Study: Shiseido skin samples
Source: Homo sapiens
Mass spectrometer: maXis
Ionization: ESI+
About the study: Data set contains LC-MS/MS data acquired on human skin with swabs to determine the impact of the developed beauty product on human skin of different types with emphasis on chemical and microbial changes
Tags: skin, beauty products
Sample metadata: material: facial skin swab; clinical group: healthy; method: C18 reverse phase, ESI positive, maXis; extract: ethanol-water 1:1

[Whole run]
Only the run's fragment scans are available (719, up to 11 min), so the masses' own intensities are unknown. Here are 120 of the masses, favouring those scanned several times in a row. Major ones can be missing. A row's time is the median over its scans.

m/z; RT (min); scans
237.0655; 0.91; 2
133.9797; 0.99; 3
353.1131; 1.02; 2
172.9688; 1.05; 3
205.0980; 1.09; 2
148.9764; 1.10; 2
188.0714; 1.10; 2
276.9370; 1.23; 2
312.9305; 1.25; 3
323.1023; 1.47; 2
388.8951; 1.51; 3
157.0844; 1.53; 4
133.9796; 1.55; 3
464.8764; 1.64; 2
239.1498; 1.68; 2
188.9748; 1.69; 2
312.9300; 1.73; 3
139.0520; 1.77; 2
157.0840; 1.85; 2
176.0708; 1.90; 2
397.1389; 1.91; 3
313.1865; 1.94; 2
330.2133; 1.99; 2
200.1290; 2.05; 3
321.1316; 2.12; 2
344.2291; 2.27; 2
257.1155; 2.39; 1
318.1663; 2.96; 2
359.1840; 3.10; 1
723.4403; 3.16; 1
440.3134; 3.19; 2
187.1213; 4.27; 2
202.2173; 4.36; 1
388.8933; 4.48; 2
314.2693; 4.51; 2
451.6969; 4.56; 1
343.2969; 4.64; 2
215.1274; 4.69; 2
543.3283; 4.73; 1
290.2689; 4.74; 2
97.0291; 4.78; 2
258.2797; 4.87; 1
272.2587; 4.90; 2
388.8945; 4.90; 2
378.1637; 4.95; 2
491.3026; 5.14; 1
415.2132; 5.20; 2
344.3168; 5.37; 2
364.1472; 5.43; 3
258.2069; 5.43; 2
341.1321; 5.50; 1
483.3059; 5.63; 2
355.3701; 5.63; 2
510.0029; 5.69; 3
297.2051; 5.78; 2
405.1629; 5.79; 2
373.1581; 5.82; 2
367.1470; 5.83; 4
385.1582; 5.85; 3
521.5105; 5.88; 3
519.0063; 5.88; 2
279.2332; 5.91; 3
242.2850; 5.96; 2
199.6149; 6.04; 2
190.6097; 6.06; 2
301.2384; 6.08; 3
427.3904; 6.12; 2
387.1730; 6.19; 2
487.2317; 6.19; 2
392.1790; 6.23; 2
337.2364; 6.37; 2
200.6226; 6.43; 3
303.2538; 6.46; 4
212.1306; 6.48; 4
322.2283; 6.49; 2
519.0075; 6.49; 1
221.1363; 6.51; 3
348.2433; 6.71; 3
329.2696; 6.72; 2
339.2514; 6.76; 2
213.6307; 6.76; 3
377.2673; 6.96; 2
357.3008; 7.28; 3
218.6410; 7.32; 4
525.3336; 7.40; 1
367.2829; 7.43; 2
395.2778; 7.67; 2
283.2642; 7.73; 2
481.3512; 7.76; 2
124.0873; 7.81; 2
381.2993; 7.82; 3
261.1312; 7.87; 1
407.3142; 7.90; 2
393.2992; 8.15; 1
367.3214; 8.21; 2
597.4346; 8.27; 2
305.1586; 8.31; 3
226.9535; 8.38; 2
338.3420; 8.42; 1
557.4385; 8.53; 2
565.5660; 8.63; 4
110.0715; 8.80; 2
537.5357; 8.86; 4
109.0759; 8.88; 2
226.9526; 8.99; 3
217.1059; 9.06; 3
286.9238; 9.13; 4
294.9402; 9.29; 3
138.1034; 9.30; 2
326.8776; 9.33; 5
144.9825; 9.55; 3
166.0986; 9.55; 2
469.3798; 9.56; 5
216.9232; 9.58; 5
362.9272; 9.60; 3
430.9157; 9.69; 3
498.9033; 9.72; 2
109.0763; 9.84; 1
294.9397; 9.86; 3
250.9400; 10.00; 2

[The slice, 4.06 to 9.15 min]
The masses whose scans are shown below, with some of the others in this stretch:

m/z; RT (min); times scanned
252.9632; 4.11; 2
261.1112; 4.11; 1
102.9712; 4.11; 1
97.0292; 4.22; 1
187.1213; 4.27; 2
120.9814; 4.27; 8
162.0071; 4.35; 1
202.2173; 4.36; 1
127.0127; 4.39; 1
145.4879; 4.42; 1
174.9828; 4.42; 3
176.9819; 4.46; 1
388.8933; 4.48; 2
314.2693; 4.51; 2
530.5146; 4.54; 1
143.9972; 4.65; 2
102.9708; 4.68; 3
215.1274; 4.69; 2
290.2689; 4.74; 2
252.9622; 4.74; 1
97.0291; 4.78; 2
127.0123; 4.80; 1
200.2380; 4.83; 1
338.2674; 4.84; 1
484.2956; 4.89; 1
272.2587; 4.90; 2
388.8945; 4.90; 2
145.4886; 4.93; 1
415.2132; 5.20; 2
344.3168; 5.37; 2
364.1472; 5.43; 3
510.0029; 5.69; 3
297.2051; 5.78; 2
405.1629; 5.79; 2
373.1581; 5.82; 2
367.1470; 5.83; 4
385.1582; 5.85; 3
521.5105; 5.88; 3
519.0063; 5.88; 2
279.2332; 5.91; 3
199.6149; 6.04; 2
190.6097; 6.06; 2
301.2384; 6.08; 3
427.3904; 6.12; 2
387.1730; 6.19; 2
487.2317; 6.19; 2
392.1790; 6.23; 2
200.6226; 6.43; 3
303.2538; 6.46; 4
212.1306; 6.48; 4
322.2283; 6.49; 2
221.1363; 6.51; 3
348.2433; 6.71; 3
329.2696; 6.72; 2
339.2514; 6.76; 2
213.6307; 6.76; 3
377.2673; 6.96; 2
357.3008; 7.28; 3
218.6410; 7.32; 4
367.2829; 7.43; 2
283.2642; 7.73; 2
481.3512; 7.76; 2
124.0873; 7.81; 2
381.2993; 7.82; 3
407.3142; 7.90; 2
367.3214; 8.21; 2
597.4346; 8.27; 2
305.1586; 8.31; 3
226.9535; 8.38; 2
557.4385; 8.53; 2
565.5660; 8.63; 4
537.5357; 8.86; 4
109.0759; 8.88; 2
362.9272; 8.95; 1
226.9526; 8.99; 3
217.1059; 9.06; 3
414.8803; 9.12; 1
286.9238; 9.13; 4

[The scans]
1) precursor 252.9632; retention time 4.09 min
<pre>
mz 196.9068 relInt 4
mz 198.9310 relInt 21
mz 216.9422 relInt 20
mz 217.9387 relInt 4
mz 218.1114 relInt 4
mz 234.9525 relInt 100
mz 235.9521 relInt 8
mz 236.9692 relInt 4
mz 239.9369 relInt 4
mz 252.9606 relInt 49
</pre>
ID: Reads as inorganic or metal-containing ion.

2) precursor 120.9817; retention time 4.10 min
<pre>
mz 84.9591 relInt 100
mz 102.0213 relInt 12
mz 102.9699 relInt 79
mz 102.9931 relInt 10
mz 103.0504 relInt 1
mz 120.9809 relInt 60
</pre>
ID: Reads as inorganic or metal-containing ion. A better scan would help confirm this.

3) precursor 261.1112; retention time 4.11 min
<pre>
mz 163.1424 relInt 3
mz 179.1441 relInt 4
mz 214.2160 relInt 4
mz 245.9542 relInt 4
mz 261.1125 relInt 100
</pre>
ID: Tentative composition C13H18NaO4+. A better scan would help confirm this.

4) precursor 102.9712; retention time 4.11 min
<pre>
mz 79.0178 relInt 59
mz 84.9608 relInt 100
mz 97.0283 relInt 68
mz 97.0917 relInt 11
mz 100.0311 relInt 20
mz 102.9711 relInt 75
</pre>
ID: Reads as inorganic or metal-containing ion. A better scan would help confirm this.

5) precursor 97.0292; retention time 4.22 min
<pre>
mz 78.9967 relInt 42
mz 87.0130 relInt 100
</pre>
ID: Tentative composition C5H5O2+. A better scan would help confirm this.

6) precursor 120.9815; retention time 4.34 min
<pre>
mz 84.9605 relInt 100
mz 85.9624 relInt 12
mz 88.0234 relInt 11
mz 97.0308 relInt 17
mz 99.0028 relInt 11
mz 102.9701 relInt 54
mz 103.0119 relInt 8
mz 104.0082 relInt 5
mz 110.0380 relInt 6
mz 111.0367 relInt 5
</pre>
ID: Reads as inorganic or metal-containing ion. A better scan would help confirm this.

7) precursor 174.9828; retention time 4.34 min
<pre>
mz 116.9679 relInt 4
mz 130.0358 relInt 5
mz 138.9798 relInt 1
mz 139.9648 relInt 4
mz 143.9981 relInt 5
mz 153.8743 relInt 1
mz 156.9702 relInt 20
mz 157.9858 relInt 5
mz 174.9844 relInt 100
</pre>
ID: Reads as inorganic or metal-containing ion. A better scan would help confirm this.

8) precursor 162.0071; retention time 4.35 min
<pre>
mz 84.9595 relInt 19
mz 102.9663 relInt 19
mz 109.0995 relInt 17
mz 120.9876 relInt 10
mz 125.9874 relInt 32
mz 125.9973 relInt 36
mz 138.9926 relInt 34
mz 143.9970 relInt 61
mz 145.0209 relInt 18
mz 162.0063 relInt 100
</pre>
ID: Reads as inorganic or metal-containing ion. A better scan would help confirm this.

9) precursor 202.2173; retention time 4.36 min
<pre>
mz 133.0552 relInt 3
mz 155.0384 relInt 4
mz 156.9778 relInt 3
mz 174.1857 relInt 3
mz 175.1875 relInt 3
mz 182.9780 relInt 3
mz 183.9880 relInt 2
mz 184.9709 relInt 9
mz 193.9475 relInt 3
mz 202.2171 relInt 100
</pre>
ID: Tentative composition C12H28NO+. A better scan would help confirm this.

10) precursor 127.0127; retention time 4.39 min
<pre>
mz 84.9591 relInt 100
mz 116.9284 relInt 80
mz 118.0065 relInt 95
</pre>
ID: Reads as inorganic or metal-containing ion. A better scan would help confirm this.

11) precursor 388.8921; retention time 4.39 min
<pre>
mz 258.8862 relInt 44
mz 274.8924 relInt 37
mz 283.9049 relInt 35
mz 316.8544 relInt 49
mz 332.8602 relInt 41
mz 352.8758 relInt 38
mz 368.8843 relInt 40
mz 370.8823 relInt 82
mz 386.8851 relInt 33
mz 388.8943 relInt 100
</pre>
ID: Precursor loses H2O to 370.8823, HF to 368.8843.

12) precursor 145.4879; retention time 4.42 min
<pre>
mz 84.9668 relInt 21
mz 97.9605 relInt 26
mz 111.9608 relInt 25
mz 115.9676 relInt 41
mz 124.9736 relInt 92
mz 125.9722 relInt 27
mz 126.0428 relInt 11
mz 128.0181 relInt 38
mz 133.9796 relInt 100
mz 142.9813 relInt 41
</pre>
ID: Reads as inorganic or metal-containing ion.

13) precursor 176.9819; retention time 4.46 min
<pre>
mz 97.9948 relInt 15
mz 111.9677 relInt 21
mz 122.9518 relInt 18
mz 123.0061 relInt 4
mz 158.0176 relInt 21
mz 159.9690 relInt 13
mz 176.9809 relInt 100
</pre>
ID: Reads as inorganic or metal-containing ion. A better scan would help confirm this.

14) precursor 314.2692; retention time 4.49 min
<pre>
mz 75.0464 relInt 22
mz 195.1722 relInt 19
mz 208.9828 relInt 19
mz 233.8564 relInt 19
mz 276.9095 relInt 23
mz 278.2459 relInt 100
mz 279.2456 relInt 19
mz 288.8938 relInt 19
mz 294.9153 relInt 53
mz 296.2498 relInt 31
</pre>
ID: Tentative composition C18H36NO3+. Much of the strong signal is not assigned to this ion.

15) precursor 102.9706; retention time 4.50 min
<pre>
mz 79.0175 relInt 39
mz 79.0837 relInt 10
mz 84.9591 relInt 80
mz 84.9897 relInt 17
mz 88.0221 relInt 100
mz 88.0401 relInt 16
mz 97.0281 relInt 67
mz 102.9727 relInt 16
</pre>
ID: Reads as inorganic or metal-containing ion. A better scan would help confirm this.

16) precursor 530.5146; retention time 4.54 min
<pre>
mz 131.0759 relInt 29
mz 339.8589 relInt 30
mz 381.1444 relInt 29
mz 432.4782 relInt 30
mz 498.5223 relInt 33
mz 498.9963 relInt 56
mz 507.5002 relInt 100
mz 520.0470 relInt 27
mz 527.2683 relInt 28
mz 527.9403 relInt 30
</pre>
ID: Unassigned.

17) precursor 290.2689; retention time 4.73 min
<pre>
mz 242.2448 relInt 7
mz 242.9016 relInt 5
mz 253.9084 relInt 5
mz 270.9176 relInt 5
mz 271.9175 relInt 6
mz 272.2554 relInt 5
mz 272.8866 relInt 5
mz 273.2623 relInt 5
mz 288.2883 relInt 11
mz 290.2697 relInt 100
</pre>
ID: Tentative composition C16H36NO3+. A better scan would help confirm this.

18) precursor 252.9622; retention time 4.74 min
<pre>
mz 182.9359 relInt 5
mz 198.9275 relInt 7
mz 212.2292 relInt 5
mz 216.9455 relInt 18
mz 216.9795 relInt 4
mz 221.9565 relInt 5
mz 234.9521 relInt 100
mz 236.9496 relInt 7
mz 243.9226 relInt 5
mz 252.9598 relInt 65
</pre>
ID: Reads as inorganic or metal-containing ion.

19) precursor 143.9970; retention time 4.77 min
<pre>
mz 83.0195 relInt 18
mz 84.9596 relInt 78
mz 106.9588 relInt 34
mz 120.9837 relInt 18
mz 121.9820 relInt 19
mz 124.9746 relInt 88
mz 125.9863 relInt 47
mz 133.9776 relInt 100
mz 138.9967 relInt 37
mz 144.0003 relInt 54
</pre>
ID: Reads as inorganic or metal-containing ion.

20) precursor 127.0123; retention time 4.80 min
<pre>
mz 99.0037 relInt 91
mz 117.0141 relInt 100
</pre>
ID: Reads as inorganic or metal-containing ion. A better scan would help confirm this.

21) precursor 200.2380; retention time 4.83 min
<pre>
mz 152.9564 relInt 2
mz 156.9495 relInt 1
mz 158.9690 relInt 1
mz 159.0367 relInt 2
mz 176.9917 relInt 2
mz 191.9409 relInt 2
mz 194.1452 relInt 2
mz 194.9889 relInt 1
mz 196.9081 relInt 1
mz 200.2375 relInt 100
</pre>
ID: Tentative composition C13H30N+. A better scan would help confirm this.

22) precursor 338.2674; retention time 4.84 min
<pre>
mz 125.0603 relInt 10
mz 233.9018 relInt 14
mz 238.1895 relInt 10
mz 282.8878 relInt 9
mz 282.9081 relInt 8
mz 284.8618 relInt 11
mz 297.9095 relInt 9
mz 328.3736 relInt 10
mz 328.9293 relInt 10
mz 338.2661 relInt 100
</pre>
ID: Tentative composition C18H37NNaO3+. Another ion of the same compound would help confirm this.

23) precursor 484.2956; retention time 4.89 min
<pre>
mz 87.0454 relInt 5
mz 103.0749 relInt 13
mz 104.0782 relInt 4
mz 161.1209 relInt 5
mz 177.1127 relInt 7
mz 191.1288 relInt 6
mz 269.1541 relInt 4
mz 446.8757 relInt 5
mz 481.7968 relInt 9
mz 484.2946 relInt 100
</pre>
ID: Not annotated.

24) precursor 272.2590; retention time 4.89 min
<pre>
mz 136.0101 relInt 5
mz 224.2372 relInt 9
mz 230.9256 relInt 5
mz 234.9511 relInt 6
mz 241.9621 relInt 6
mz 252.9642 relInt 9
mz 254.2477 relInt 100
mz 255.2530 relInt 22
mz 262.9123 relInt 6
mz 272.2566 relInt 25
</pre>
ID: Likely formula C16H33NO2 ([M+H]+, ion C16H34NO2+). A better scan would help confirm this.
Peak assignments: 272.2566 = C16H34NO2+ (precursor) | 254.2477 = C16H32NO+ | 224.2372 = C15H30N+

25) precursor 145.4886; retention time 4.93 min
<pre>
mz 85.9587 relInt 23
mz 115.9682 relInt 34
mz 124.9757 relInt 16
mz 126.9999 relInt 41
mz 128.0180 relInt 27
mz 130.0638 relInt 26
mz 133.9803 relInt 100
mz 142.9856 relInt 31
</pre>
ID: Reads as inorganic or metal-containing ion.

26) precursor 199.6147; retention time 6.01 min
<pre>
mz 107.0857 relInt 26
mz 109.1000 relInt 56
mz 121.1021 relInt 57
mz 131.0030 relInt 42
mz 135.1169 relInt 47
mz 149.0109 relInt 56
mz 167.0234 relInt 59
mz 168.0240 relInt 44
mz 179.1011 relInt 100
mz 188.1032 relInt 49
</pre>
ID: Not annotated.

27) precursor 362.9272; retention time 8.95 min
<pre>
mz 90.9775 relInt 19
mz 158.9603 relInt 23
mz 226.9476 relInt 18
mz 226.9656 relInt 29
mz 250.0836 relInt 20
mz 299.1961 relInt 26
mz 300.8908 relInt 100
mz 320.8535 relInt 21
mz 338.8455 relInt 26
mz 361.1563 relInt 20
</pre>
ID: Reads as salt cluster ion. A better scan would help confirm this.

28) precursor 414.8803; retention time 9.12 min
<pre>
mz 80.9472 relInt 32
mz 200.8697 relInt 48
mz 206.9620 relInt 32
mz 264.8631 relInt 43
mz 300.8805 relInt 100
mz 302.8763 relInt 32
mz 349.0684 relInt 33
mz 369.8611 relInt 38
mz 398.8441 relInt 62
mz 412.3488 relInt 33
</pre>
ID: Precursor loses CH3NO to 369.8611.

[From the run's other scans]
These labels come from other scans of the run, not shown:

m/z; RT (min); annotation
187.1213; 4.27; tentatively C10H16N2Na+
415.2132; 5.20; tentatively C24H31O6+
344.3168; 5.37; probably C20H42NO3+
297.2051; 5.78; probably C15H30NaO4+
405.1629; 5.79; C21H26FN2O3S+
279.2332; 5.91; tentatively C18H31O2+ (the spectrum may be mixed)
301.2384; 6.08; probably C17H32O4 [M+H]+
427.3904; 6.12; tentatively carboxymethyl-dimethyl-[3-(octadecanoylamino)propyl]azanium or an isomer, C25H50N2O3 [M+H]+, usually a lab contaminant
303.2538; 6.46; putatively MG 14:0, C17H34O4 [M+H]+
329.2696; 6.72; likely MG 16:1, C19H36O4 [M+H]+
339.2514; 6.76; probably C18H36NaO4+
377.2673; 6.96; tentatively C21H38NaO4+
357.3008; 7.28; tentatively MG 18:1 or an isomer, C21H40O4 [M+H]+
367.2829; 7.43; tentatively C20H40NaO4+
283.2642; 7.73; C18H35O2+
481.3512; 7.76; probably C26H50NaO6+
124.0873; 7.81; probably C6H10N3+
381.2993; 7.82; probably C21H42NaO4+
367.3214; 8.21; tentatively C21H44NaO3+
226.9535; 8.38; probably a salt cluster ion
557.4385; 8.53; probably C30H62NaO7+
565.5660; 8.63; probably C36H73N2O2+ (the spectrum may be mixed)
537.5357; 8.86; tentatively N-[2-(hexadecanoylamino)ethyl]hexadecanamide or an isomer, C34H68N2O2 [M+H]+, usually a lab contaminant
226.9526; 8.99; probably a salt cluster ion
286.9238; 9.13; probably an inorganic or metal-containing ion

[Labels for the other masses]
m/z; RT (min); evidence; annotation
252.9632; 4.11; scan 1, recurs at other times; probably an inorganic or metal-containing ion (perhaps background, or a peak's tail)
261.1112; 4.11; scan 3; tentatively C13H18NaO4+
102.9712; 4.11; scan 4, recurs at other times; probably an inorganic or metal-containing ion (perhaps background, or a peak's tail)
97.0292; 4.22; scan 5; tentatively C5H5O2+
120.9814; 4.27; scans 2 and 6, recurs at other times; probably an inorganic or metal-containing ion (perhaps background, or a peak's tail)
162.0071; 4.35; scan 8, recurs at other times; probably an inorganic or metal-containing ion (perhaps background, or a peak's tail)
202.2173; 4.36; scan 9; tentatively C12H28NO+
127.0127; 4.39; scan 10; probably an inorganic or metal-containing ion
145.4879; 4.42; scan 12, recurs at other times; probably an inorganic or metal-containing ion (perhaps background, or a peak's tail)
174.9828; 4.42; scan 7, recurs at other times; probably an inorganic or metal-containing ion (perhaps background, or a peak's tail)
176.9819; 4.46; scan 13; probably an inorganic or metal-containing ion
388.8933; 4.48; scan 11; unassigned
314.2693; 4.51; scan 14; tentatively C18H36NO3+ (the spectrum may be mixed)
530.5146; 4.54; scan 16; unassigned
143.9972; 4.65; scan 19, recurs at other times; probably an inorganic or metal-containing ion (perhaps background, or a peak's tail)
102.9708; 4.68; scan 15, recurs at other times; probably an inorganic or metal-containing ion (perhaps background, or a peak's tail)
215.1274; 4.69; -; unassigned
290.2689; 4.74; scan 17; tentatively C16H36NO3+
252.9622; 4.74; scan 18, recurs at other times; probably an inorganic or metal-containing ion (perhaps background, or a peak's tail)
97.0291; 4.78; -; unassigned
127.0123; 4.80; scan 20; probably an inorganic or metal-containing ion
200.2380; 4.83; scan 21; tentatively C13H30N+
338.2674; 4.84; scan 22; tentatively C18H37NNaO3+
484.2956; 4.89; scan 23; unassigned
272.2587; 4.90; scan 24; probably C16H33NO2 [M+H]+
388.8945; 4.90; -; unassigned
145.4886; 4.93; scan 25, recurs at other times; probably an inorganic or metal-containing ion (perhaps background, or a peak's tail)
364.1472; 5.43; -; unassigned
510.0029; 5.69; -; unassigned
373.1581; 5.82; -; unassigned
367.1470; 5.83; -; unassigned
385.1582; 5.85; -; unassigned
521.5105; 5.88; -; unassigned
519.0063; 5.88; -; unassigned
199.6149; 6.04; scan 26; unassigned
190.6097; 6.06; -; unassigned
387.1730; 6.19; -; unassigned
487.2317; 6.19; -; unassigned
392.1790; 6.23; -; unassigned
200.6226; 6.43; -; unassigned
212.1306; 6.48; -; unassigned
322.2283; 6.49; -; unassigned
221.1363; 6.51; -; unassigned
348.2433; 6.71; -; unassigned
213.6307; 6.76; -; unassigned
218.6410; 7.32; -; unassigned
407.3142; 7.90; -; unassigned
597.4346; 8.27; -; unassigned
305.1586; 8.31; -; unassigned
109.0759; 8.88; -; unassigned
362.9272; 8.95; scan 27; probably a salt cluster ion
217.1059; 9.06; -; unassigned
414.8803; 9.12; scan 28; unassigned